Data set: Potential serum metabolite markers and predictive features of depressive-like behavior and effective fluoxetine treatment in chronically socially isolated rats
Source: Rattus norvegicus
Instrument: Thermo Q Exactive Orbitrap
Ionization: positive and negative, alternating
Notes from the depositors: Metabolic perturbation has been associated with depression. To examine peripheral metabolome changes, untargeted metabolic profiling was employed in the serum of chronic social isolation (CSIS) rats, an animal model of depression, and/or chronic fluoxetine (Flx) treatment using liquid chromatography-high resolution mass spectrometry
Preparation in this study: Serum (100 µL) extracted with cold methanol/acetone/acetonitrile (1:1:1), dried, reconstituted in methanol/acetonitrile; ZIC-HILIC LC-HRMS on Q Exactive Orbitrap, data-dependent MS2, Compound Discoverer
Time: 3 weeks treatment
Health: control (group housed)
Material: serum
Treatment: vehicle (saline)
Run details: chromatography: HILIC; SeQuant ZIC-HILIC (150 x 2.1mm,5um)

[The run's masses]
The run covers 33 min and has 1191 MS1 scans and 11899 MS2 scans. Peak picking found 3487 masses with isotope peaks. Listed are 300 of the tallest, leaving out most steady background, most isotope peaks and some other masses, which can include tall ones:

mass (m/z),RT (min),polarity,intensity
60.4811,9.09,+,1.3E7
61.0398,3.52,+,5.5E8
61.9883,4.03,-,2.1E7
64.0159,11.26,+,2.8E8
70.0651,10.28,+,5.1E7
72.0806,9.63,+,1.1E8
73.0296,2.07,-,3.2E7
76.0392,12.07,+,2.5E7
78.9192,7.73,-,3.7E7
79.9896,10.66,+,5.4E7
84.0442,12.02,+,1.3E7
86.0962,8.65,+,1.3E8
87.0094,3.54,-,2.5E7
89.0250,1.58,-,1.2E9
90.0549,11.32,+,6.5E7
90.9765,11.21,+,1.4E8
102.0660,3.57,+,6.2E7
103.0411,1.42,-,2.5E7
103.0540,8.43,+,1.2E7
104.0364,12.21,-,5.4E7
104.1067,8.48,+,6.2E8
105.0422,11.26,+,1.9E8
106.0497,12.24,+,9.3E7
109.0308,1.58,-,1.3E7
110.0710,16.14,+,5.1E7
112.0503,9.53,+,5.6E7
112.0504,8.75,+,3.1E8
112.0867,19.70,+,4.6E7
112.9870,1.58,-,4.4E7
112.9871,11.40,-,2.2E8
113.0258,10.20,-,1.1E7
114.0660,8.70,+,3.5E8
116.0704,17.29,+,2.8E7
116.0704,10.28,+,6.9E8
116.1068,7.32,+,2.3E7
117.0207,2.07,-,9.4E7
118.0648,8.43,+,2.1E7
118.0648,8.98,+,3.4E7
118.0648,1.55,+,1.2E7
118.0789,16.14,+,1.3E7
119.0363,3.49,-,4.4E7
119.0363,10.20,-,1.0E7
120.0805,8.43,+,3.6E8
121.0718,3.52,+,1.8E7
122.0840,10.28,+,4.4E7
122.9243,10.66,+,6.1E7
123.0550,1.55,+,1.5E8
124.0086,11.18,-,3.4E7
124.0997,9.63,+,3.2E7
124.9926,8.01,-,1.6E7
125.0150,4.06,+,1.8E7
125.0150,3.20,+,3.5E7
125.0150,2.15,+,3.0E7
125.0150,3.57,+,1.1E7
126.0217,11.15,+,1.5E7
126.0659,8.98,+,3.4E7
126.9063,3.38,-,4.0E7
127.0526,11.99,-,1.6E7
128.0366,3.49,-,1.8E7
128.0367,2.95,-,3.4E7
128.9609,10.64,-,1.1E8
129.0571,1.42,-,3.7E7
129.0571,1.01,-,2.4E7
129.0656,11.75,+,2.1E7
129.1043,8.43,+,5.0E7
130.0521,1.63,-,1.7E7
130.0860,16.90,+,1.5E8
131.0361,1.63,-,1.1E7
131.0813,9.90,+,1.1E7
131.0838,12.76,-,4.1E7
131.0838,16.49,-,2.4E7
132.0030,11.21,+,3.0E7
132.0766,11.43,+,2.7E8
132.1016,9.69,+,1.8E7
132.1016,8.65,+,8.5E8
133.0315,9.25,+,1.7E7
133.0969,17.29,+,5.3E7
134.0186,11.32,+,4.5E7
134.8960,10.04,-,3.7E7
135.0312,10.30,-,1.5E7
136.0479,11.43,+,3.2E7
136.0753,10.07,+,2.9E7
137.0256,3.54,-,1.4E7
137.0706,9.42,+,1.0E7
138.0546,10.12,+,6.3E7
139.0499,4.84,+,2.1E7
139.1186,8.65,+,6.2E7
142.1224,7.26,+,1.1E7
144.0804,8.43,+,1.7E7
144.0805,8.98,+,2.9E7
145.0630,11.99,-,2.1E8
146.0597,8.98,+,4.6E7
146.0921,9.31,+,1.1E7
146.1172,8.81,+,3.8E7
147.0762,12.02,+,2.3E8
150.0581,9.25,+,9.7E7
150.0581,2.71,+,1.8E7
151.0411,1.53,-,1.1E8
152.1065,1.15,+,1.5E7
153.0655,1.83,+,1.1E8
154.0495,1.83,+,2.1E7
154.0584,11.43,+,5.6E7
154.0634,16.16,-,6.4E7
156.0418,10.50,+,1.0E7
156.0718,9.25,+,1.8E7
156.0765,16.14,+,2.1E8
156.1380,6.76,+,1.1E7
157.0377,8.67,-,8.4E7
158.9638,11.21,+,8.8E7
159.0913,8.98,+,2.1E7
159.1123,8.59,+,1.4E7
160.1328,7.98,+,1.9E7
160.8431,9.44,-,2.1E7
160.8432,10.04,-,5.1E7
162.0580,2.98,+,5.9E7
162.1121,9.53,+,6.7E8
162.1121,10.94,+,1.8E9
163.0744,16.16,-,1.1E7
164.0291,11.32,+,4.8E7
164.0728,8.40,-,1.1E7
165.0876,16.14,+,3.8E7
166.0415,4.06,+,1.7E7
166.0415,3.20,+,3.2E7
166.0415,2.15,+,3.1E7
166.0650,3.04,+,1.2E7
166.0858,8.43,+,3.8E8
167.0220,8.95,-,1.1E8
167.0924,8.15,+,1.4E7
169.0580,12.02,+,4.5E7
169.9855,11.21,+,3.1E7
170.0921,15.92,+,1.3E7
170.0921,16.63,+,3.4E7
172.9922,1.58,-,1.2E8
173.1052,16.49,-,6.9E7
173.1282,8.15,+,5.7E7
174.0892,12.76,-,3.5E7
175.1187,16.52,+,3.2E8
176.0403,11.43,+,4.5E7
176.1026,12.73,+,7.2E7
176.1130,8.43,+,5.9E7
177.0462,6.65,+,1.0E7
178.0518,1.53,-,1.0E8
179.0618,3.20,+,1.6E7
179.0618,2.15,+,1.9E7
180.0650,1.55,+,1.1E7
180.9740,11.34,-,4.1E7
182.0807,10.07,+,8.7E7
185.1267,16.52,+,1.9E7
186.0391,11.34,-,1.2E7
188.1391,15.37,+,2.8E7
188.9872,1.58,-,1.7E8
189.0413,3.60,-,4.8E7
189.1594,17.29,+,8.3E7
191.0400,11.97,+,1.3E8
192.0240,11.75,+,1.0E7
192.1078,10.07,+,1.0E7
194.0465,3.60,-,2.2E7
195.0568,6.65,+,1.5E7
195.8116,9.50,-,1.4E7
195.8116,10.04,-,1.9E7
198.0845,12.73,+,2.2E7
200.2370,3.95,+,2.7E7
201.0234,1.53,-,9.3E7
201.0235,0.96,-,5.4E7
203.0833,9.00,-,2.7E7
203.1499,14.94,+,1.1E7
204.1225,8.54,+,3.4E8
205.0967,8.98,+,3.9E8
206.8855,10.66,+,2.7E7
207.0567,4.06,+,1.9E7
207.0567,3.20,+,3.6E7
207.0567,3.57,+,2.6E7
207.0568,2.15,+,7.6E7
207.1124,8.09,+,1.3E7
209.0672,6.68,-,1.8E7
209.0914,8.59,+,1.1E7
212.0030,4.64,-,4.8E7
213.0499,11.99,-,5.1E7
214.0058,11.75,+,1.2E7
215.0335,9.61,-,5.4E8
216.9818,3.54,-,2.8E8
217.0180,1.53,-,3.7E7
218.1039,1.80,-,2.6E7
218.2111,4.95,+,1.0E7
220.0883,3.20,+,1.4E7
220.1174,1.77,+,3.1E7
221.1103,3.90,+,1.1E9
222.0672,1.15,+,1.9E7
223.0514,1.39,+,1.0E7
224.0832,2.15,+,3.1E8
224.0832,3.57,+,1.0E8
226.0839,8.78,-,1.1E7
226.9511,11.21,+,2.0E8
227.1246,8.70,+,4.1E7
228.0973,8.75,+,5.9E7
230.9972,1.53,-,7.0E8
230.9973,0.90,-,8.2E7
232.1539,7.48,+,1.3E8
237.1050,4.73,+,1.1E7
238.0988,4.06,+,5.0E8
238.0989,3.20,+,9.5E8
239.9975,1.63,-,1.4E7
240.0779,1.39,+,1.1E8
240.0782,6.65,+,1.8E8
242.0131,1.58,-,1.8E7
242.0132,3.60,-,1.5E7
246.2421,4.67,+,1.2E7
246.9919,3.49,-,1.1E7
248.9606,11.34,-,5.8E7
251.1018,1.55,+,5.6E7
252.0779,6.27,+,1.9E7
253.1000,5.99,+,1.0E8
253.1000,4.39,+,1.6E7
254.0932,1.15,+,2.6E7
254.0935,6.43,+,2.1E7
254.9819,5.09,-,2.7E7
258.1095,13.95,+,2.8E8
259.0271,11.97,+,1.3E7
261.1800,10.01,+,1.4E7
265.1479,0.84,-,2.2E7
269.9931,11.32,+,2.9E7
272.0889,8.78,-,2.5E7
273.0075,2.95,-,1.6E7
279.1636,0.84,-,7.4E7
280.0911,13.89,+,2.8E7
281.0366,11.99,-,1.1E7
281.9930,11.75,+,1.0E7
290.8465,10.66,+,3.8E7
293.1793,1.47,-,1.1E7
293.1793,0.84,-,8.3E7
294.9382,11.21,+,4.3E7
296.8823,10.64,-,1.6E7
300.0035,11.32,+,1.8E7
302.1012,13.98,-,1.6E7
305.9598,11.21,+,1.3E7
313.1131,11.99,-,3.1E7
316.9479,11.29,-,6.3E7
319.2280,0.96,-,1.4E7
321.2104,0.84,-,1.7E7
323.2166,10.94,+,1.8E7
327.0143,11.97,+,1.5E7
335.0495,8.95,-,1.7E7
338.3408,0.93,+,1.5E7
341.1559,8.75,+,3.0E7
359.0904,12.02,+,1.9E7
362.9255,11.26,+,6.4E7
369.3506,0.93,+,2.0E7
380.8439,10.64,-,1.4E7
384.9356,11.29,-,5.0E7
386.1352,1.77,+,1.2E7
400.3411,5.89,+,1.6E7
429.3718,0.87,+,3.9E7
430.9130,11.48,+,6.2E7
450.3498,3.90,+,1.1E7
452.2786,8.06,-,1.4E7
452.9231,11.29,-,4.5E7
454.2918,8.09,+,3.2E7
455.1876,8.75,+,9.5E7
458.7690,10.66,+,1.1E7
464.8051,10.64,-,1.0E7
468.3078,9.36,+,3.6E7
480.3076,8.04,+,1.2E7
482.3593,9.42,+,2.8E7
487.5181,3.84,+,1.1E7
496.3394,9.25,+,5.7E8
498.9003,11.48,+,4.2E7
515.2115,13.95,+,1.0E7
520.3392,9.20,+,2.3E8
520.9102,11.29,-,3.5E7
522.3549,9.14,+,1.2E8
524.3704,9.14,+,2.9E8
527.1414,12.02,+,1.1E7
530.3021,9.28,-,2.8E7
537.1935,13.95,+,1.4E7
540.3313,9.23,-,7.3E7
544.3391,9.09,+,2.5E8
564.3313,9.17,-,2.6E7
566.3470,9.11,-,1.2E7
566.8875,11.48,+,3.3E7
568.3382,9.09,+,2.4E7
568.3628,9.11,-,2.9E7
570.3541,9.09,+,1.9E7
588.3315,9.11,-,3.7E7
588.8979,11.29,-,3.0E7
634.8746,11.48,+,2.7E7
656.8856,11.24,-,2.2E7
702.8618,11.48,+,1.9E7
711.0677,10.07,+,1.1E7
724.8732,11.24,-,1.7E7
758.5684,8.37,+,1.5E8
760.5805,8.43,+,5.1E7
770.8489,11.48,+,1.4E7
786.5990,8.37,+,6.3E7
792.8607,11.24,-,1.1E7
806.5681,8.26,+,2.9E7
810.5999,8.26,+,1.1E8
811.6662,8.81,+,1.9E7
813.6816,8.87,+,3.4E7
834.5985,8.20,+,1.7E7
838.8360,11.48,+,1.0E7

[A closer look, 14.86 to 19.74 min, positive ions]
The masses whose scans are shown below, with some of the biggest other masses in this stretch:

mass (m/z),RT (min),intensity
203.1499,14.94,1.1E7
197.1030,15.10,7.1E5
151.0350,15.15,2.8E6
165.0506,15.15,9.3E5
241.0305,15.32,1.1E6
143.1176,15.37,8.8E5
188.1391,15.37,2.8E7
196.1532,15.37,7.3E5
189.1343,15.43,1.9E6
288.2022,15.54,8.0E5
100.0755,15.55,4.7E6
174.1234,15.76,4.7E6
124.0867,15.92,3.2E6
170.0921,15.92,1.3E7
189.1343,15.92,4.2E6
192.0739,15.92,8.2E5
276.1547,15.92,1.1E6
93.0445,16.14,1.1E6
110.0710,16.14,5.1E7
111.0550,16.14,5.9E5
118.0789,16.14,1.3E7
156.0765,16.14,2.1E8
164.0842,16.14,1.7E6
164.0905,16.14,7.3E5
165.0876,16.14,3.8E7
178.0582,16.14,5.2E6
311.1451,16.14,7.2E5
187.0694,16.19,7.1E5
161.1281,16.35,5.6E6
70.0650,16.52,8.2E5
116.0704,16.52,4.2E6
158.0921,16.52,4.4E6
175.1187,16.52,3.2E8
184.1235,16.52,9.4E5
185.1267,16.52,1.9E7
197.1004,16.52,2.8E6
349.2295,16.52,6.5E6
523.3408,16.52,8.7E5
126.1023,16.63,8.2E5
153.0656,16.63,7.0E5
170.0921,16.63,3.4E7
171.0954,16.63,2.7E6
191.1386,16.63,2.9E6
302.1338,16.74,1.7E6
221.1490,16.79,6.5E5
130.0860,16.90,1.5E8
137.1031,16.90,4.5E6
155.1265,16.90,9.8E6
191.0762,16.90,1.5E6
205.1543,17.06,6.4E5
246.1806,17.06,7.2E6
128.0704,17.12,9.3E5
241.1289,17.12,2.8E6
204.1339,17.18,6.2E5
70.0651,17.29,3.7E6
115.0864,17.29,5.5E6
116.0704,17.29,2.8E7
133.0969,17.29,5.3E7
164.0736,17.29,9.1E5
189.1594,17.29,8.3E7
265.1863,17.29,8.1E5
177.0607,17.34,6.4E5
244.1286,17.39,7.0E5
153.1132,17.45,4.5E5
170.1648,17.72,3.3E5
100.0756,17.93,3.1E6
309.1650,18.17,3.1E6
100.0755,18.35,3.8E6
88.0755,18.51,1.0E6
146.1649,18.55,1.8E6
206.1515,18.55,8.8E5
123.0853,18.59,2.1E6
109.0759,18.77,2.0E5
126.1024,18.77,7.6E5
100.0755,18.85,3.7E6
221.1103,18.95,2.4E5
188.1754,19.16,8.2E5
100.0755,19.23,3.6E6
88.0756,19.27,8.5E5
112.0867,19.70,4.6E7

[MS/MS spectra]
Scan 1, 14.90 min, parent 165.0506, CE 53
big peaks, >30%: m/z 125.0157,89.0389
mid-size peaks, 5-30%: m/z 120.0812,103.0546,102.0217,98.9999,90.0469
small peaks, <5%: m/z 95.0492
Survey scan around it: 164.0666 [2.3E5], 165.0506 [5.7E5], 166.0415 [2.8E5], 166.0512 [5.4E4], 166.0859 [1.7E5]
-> Likely magnesium adduct ion: MgC6H9N2O2+. A better scan would help confirm this.

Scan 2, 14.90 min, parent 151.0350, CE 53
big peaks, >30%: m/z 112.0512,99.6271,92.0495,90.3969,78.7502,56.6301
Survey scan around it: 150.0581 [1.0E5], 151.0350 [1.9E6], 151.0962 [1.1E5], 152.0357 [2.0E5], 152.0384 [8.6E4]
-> Likely magnesium adduct ion: MgC5H7N2O2+. A better scan would help confirm this.

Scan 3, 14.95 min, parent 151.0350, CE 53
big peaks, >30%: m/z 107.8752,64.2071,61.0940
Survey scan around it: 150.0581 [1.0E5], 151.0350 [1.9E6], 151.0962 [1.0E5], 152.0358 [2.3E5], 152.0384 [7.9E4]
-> Likely magnesium adduct ion: MgC5H7N2O2+. A better scan would help confirm this.

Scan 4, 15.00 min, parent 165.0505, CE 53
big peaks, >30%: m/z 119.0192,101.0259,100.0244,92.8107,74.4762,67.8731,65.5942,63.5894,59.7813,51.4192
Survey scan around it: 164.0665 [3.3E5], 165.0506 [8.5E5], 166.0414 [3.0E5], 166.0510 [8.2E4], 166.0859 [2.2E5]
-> Likely magnesium adduct ion: MgC6H9N2O2+. A better scan would help confirm this.

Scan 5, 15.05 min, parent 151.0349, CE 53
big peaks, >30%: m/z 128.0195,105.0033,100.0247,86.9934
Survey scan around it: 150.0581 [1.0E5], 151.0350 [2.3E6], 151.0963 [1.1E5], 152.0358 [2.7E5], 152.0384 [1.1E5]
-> Likely magnesium adduct ion: MgC5H7N2O2+. A better scan would help confirm this.

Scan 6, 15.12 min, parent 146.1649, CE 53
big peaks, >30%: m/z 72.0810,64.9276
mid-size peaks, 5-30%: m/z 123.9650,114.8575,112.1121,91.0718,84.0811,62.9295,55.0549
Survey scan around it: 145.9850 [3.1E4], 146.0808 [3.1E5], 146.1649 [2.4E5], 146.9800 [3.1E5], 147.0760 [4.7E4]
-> Ion formula C7H20N3+; adduct and structure open. A better scan would help confirm this. Much of the strong signal is not assigned to this ion. The spectrum may be mixed.

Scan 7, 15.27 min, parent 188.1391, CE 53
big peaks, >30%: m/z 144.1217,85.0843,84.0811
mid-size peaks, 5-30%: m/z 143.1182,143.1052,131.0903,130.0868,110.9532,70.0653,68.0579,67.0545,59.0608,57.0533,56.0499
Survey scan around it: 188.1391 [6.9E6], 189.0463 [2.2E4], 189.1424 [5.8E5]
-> Ion formula C8H18N3O2+; adduct and structure open.

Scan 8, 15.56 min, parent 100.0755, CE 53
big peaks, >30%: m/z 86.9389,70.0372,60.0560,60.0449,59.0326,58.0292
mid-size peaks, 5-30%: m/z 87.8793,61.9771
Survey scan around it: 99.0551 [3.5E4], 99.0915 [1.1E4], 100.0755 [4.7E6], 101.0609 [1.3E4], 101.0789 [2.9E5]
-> Ion formula C5H10NO+; adduct and structure open.

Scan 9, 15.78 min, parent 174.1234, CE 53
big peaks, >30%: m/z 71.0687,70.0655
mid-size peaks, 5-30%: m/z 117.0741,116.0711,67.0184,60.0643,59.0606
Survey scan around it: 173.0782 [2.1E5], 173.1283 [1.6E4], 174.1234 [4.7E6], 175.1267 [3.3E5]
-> [M+H]+ of C7H15N3O2; a weak lead is NIO, CC(=N)NCCCC(N)C(=O)O or something close to it. Class: Carboxylic acids and derivatives.
Peak assignments:
- 59.0606 = C2H7N2+
- 67.0184 = C4H3O+
- 70.0655 = C4H8N+
- 116.0711 = C5H10NO2+
Possible structures for C7H15N3O2 [M+H]+ (probability):
- NIO, CC(=N)NCCCC(N)C(=O)O (0.38)
- none of these (0.62)

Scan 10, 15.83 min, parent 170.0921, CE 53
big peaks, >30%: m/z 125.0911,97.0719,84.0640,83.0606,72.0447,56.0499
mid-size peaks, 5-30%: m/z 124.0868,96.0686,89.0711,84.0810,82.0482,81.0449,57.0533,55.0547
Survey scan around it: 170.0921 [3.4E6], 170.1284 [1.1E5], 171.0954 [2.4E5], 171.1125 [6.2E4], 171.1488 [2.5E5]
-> Likely formula C7H11N3O2 ([M+H]+, ion C7H12N3O2+).
Peak assignments:
- 55.0547 = C4H7+
- 56.0499 = C3H6N+
- 72.0447 = C3H6NO+
- 81.0449 = C4H5N2+
- 83.0606 = C4H7N2+
- 84.0810 = C5H10N+
- 89.0711 = C3H9N2O+
- 124.0868 = C6H10N3+
Possible structures (probability):
- 1-Methyl-L-histidine, Cn1cnc(CC(N)C(=O)O)c1 as [M+H]+ (0.38)
- 3-methylhistidine, C[n+]1c[nH]cc1CC(N)C(=O)O as [M+H]+ (0.07)
- N-Methylhistidine, CNC(Cc1cnc[nH]1)C(=O)O as [M+H]+ (0.03)
- none of these (0.52)

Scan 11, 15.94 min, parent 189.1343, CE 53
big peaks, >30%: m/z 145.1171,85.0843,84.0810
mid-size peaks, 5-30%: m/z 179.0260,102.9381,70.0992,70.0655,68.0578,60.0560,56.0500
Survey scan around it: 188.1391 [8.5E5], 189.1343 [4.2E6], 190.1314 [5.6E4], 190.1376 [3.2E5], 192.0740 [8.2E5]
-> Ion formula C7H17N4O2+; adduct and structure open. Much of the strong signal is not assigned to this ion.

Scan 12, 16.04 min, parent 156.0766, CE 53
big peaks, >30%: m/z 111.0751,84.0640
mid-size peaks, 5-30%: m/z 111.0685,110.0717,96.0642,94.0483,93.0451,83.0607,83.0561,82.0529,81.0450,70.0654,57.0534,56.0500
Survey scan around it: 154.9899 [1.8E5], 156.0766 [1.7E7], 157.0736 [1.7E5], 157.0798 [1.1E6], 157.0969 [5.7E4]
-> Ion formula C6H10N3O2+; adduct and structure open. Much of the strong signal is not assigned to this ion.

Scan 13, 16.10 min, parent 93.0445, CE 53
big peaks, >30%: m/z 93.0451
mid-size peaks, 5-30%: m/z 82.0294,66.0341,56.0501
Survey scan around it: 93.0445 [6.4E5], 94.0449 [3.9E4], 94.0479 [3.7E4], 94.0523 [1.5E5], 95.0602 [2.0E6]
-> Ion formula C5H5N2+; adduct and structure open. May be an in-source fragment.
Peak assignments:
- 66.0341 = C4H4N+
- 93.0451 = precursor

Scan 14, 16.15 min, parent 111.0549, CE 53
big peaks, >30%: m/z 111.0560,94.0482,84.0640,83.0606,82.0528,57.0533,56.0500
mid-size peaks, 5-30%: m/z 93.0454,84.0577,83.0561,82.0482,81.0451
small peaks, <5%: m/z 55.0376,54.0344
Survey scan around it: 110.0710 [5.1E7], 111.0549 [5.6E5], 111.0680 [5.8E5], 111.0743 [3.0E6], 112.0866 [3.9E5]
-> Ion formula C5H7N2O+; adduct and structure open. The spectrum may be mixed.

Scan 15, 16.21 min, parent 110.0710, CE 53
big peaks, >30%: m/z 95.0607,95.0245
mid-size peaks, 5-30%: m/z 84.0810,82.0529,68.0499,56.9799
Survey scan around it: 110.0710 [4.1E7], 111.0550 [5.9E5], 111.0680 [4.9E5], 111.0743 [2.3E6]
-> Appears at about the same time as scan 12, which has this ion among its fragments, so it may be a piece broken off in the ion source. Going by this scan only: Ion formula C5H8N3+; adduct and structure open.

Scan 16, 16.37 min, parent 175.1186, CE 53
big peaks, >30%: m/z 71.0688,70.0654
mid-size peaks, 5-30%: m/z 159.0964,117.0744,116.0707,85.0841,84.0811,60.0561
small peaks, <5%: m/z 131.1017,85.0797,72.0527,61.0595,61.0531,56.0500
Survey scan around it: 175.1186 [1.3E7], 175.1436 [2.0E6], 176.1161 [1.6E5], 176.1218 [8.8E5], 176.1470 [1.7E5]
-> Ion formula C6H15N4O2+; adduct and structure open. Much of the strong signal is not assigned to this ion.

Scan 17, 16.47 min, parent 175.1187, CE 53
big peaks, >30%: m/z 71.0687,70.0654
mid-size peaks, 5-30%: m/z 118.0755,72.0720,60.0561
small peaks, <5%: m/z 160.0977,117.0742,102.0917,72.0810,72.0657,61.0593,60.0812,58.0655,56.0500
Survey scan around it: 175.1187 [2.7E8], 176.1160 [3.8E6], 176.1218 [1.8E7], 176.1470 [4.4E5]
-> Tentatively Arginine, NC(N)=NCCCC(N)C(=O)O (C6H14N4O2, [M+H]+). Class: Carboxylic acids and derivatives.
Peak assignments:
- 60.0812 = C3H10N+
- 70.0654 = C4H8N+
- 102.0917 = C5H12NO+
Possible structures for C6H14N4O2 [M+H]+ (probability):
- Arginine, NC(N)=NCCCC(N)C(=O)O (0.55)
- none of these (0.45)

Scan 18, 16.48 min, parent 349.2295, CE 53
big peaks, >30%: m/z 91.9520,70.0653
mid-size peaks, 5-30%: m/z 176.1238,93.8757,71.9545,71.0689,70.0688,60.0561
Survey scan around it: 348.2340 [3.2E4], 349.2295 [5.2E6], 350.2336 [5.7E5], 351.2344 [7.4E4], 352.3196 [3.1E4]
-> Appears at about the same time as scan 17, and the two masses fit one molecule, C6H14N4O2, as [M+H]+ there and [2M+H]+ here. That would make the ion C12H29N8O4+.

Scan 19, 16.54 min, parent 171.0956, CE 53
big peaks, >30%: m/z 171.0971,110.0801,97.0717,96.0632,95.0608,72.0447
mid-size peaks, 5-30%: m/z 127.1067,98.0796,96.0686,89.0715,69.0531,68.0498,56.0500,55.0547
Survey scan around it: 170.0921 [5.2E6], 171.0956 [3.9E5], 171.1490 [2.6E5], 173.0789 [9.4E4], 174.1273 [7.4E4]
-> Ion formula C7H12N3O2+; adduct and structure open. The selected precursor is its M+1 isotope peak.

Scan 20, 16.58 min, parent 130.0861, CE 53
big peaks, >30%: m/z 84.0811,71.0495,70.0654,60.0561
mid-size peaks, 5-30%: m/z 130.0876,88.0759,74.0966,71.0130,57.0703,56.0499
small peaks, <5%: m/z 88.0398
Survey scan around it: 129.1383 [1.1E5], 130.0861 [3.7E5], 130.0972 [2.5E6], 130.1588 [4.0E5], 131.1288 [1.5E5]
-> Likely formula C6H11NO2 ([M+H]+, ion C6H12NO2+). The spectrum may be mixed.
Peak assignments:
- 56.0499 = C3H6N+
- 57.0703 = C4H9+
- 70.0654 = C4H8N+
- 71.0130 = C3H3O2+
- 71.0495 = C4H7O+
- 74.0966 = C4H12N+
- 84.0811 = C5H10N+
- 88.0398 = C3H6NO2+
- 88.0759 = C4H10NO+
- 130.0876 = precursor
Possible structures for C6H11NO2 [M+H]+ (probability):
- 4-Acetamidobutanal, CC(=O)NCCCC=O (0.14)
- Pipecolic acid, O=C(O)C1CCCCN1 (0.04)
- none of these (0.82)

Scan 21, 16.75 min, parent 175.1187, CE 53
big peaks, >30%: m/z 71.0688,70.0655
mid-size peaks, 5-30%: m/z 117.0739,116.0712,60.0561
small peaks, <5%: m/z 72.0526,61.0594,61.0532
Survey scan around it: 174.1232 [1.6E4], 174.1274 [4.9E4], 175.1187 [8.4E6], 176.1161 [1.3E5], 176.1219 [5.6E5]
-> Ion formula C6H15N4O2+; adduct and structure open. Much of the strong signal is not assigned to this ion.

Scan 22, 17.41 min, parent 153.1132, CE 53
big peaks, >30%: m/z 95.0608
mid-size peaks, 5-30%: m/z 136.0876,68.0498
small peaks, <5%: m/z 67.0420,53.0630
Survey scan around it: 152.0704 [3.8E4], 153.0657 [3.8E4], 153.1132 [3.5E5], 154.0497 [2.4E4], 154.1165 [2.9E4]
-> Likely formula C7H12N4 ([M+H]+, ion C7H13N4+).
Peak assignments:
- 68.0498 = C4H6N+
- 95.0608 = C5H7N2+
- 136.0876 = C7H10N3+

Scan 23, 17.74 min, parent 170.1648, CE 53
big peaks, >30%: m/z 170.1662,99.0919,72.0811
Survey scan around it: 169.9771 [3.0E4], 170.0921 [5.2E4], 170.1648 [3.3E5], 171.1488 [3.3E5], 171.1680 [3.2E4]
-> Ion formula C9H20N3+; adduct and structure open.
Peak assignments:
- 72.0811 = C4H10N+
- 99.0919 = C5H11N2+
- 170.1662 = precursor

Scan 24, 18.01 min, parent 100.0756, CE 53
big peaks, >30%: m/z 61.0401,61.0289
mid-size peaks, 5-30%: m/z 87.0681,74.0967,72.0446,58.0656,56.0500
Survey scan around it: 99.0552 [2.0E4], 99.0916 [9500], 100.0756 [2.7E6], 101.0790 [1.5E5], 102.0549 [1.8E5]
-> Ion formula C5H10NO+; adduct and structure open. Much of the strong signal is not assigned to this ion.

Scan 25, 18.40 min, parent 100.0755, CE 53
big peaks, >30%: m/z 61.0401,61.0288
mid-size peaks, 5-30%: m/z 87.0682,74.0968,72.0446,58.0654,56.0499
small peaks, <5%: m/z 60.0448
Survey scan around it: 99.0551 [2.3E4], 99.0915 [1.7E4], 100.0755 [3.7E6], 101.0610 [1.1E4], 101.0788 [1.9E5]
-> Ion formula C5H10NO+; adduct and structure open. Much of the strong signal is not assigned to this ion.

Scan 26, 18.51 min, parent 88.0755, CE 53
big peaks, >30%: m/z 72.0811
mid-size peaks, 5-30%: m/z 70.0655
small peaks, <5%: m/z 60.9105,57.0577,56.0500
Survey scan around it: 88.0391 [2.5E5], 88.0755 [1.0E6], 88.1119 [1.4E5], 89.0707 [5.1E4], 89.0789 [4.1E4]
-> Ion formula C4H10NO+; adduct and structure open.

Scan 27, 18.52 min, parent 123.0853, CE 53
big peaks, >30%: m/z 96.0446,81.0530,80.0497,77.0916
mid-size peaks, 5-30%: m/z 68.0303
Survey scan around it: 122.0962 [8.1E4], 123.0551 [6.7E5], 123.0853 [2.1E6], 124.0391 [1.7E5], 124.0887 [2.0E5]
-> Unassigned.

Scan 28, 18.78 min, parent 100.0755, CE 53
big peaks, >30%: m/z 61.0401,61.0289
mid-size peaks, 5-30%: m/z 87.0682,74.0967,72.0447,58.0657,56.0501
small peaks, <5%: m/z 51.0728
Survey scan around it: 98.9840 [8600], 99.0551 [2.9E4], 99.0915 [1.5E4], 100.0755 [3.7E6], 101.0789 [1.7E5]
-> Ion formula C5H10NO+; adduct and structure open. Much of the strong signal is not assigned to this ion.

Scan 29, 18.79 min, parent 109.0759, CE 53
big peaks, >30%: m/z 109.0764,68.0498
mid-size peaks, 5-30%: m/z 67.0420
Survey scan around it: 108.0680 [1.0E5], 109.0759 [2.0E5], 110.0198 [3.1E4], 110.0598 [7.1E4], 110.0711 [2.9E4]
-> Ion formula C6H9N2+; adduct and structure open.
Peak assignments:
- 68.0498 = C4H6N+
- 109.0764 = precursor

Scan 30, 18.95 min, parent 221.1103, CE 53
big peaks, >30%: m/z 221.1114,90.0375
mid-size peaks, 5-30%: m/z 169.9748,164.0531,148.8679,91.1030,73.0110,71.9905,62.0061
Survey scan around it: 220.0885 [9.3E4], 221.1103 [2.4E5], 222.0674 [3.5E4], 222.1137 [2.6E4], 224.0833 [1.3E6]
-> Likely formula C12H16N2S ([M+H]+, ion C12H17N2S+). Class: Benzene and substituted derivatives.
Peak assignments:
- 62.0061 = CH4NS+
- 71.9905 = C2H2NS+
- 73.0110 = C3H5S+
- 90.0375 = C3H8NS+
- 164.0531 = C9H10NS+
- 221.1114 = precursor
Possible structures for C12H16N2S [M+H]+ (probability):
- Xylazine, Cc1cccc(C)c1NC1=NCCCS1 (0.49)
- none of these (0.51)

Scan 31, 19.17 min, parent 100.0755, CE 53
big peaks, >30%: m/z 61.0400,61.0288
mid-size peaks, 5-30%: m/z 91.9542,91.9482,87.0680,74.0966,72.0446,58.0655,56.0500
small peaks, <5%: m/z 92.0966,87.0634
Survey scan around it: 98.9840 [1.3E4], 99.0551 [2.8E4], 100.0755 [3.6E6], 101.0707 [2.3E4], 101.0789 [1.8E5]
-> Tentative composition C5H10NO+. A better scan would help confirm this. Much of the strong signal is not assigned to this ion.

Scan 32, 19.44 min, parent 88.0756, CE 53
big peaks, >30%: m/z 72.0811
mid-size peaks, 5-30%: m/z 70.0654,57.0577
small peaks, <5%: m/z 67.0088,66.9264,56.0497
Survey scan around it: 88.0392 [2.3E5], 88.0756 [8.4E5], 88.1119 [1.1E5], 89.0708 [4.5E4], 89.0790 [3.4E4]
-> Likely formula C4H9NO ([M+H]+, ion C4H10NO+).

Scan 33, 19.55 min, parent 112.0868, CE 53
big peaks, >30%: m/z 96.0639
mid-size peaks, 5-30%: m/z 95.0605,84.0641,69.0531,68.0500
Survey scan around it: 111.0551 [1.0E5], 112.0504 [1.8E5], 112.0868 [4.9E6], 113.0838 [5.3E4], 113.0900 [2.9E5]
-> Ion formula C5H10N3+; adduct and structure open. Much of the strong signal is not assigned to this ion.

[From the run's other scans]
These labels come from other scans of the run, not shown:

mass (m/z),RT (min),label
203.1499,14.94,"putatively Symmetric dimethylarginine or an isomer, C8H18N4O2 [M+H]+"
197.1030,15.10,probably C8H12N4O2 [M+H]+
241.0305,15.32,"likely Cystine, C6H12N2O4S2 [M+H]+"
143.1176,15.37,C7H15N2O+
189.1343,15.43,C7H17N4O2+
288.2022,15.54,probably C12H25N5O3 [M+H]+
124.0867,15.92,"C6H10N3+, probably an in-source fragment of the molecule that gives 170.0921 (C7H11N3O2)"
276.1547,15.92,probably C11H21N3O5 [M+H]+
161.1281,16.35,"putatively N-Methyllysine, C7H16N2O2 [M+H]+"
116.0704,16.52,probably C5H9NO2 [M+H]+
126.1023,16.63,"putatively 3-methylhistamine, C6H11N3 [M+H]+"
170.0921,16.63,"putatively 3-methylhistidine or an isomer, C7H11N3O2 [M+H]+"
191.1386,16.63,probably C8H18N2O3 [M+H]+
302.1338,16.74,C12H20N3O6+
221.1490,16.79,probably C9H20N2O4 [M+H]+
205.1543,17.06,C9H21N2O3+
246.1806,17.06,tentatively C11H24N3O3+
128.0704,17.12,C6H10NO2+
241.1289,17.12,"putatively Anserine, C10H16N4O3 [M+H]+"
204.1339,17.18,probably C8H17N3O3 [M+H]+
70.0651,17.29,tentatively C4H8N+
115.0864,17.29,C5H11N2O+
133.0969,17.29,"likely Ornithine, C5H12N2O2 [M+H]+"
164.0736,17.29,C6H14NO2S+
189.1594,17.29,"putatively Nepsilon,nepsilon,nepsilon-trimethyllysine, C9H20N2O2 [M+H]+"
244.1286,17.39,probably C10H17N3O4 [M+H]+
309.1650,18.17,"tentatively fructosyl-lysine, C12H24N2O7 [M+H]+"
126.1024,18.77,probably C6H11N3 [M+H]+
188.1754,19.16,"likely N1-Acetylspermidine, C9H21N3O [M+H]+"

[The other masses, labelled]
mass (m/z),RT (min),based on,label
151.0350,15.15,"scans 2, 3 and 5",probably a magnesium adduct ion
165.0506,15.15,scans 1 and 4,probably a magnesium adduct ion
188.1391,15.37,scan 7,probably C8H18N3O2+
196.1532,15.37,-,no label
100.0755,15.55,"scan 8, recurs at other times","probably C5H10NO+ (perhaps background, or a peak's tail)"
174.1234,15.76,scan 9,"tentatively NIO or an isomer, C7H15N3O2 [M+H]+"
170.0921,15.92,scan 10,probably C7H11N3O2 [M+H]+
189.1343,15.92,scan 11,probably C7H17N4O2+ (the spectrum may be mixed)
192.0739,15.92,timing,probably [M+Na]+ of the molecule that gives 170.0921 (C7H11N3O2)
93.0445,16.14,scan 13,C5H5N2+
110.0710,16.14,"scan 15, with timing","C5H8N3+, probably an in-source fragment of the molecule that gives 156.0765 (C6H9N3O2)"
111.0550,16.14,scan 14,probably C5H7N2O+ (the spectrum may be mixed)
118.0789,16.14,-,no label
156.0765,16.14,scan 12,"probably C6H10N3O2+ (the spectrum may be mixed), which with 178.0582, 311.1451 and 110.0710 fits [M+H]+ of C6H9N3O2"
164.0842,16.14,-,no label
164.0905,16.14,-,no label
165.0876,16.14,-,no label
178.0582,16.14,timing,probably [M+Na]+ of the molecule that gives 156.0765 (C6H9N3O2)
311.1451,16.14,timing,probably [2M+H]+ of the molecule that gives 156.0765 (C6H9N3O2)
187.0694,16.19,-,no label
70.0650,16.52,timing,probably an in-source fragment of the molecule that gives 175.1187 (tentatively Arginine)
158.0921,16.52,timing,probably [M+H-NH3]+ of the molecule that gives 175.1187 (tentatively Arginine)
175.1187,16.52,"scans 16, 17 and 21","tentatively Arginine, C6H14N4O2 [M+H]+"
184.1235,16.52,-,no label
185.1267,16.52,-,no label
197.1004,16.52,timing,probably [M+Na]+ of the molecule that gives 175.1187 (tentatively Arginine)
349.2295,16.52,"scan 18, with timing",probably [2M+H]+ of the molecule that gives 175.1187 (tentatively Arginine)
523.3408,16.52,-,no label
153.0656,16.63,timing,probably [M+H-NH3]+ of the molecule that gives 170.0921 (putatively 3-methylhistidine or an isomer)
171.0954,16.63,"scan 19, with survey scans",probably an isotope peak of 170.0921
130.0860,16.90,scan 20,probably C6H11NO2 [M+H]+ (the spectrum may be mixed)
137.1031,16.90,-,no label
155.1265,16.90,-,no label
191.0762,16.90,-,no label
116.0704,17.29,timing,probably [M+H-NH3]+ of the molecule that gives 133.0969 (likely Ornithine)
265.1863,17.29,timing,probably [2M+H]+ of the molecule that gives 133.0969 (likely Ornithine)
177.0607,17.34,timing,probably [M+2Na-H]+ of the molecule that gives 133.0969 (likely Ornithine)
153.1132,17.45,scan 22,probably C7H12N4 [M+H]+
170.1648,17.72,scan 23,C9H20N3+
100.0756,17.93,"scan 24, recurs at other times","probably C5H10NO+ (the spectrum may be mixed) (perhaps background, or a peak's tail)"
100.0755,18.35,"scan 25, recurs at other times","probably C5H10NO+ (the spectrum may be mixed) (perhaps background, or a peak's tail)"
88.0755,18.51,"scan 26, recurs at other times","probably C4H10NO+ (perhaps background, or a peak's tail)"
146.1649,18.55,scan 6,probably C7H20N3+ (the spectrum may be mixed)
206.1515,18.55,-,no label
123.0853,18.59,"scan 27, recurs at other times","no label (perhaps background, or a peak's tail)"
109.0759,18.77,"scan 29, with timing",probably [M+H-NH3]+ of the molecule that gives 126.1024 (C6H11N3)
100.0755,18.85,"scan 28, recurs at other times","probably C5H10NO+ (the spectrum may be mixed) (perhaps background, or a peak's tail)"
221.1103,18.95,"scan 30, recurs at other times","probably C12H16N2S [M+H]+ (perhaps background, or a peak's tail)"
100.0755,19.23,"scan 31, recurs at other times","tentatively C5H10NO+ (the spectrum may be mixed) (perhaps background, or a peak's tail)"
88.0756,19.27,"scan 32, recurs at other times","probably C4H9NO [M+H]+ (perhaps background, or a peak's tail)"
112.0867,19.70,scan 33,probably C5H10N3+ (the spectrum may be mixed)

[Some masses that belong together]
- At 15.92 min, 3 masses probably come from one molecule, C7H11N3O2: 170.0921 [M+H]+, 192.0739 [M+Na]+ and 124.0867 fragment.
- At 16.14 min, 4 masses probably come from one molecule, C6H9N3O2: 156.0765 [M+H]+, 178.0582 [M+Na]+, 311.1451 [2M+H]+ and 110.0710 fragment.
- At 16.52 min, 5 masses probably come from one molecule, tentatively Arginine (C6H14N4O2): 175.1187 [M+H]+, 197.1004 [M+Na]+, 349.2295 [2M+H]+, 158.0921 [M+H-NH3]+ and 70.0650 fragment.
- At 16.63 min, 2 masses probably come from one molecule, putatively 3-methylhistidine or an isomer (C7H11N3O2): 170.0921 [M+H]+ and 153.0656 [M+H-NH3]+.
- At 17.29 min, 4 masses probably come from one molecule, likely Ornithine (C5H12N2O2): 133.0969 [M+H]+, 177.0607 [M+2Na-H]+, 265.1863 [2M+H]+ and 116.0704 [M+H-NH3]+.
- At 18.77 min, 2 masses probably come from one molecule, C6H11N3: 126.1024 [M+H]+ and 109.0759 [M+H-NH3]+.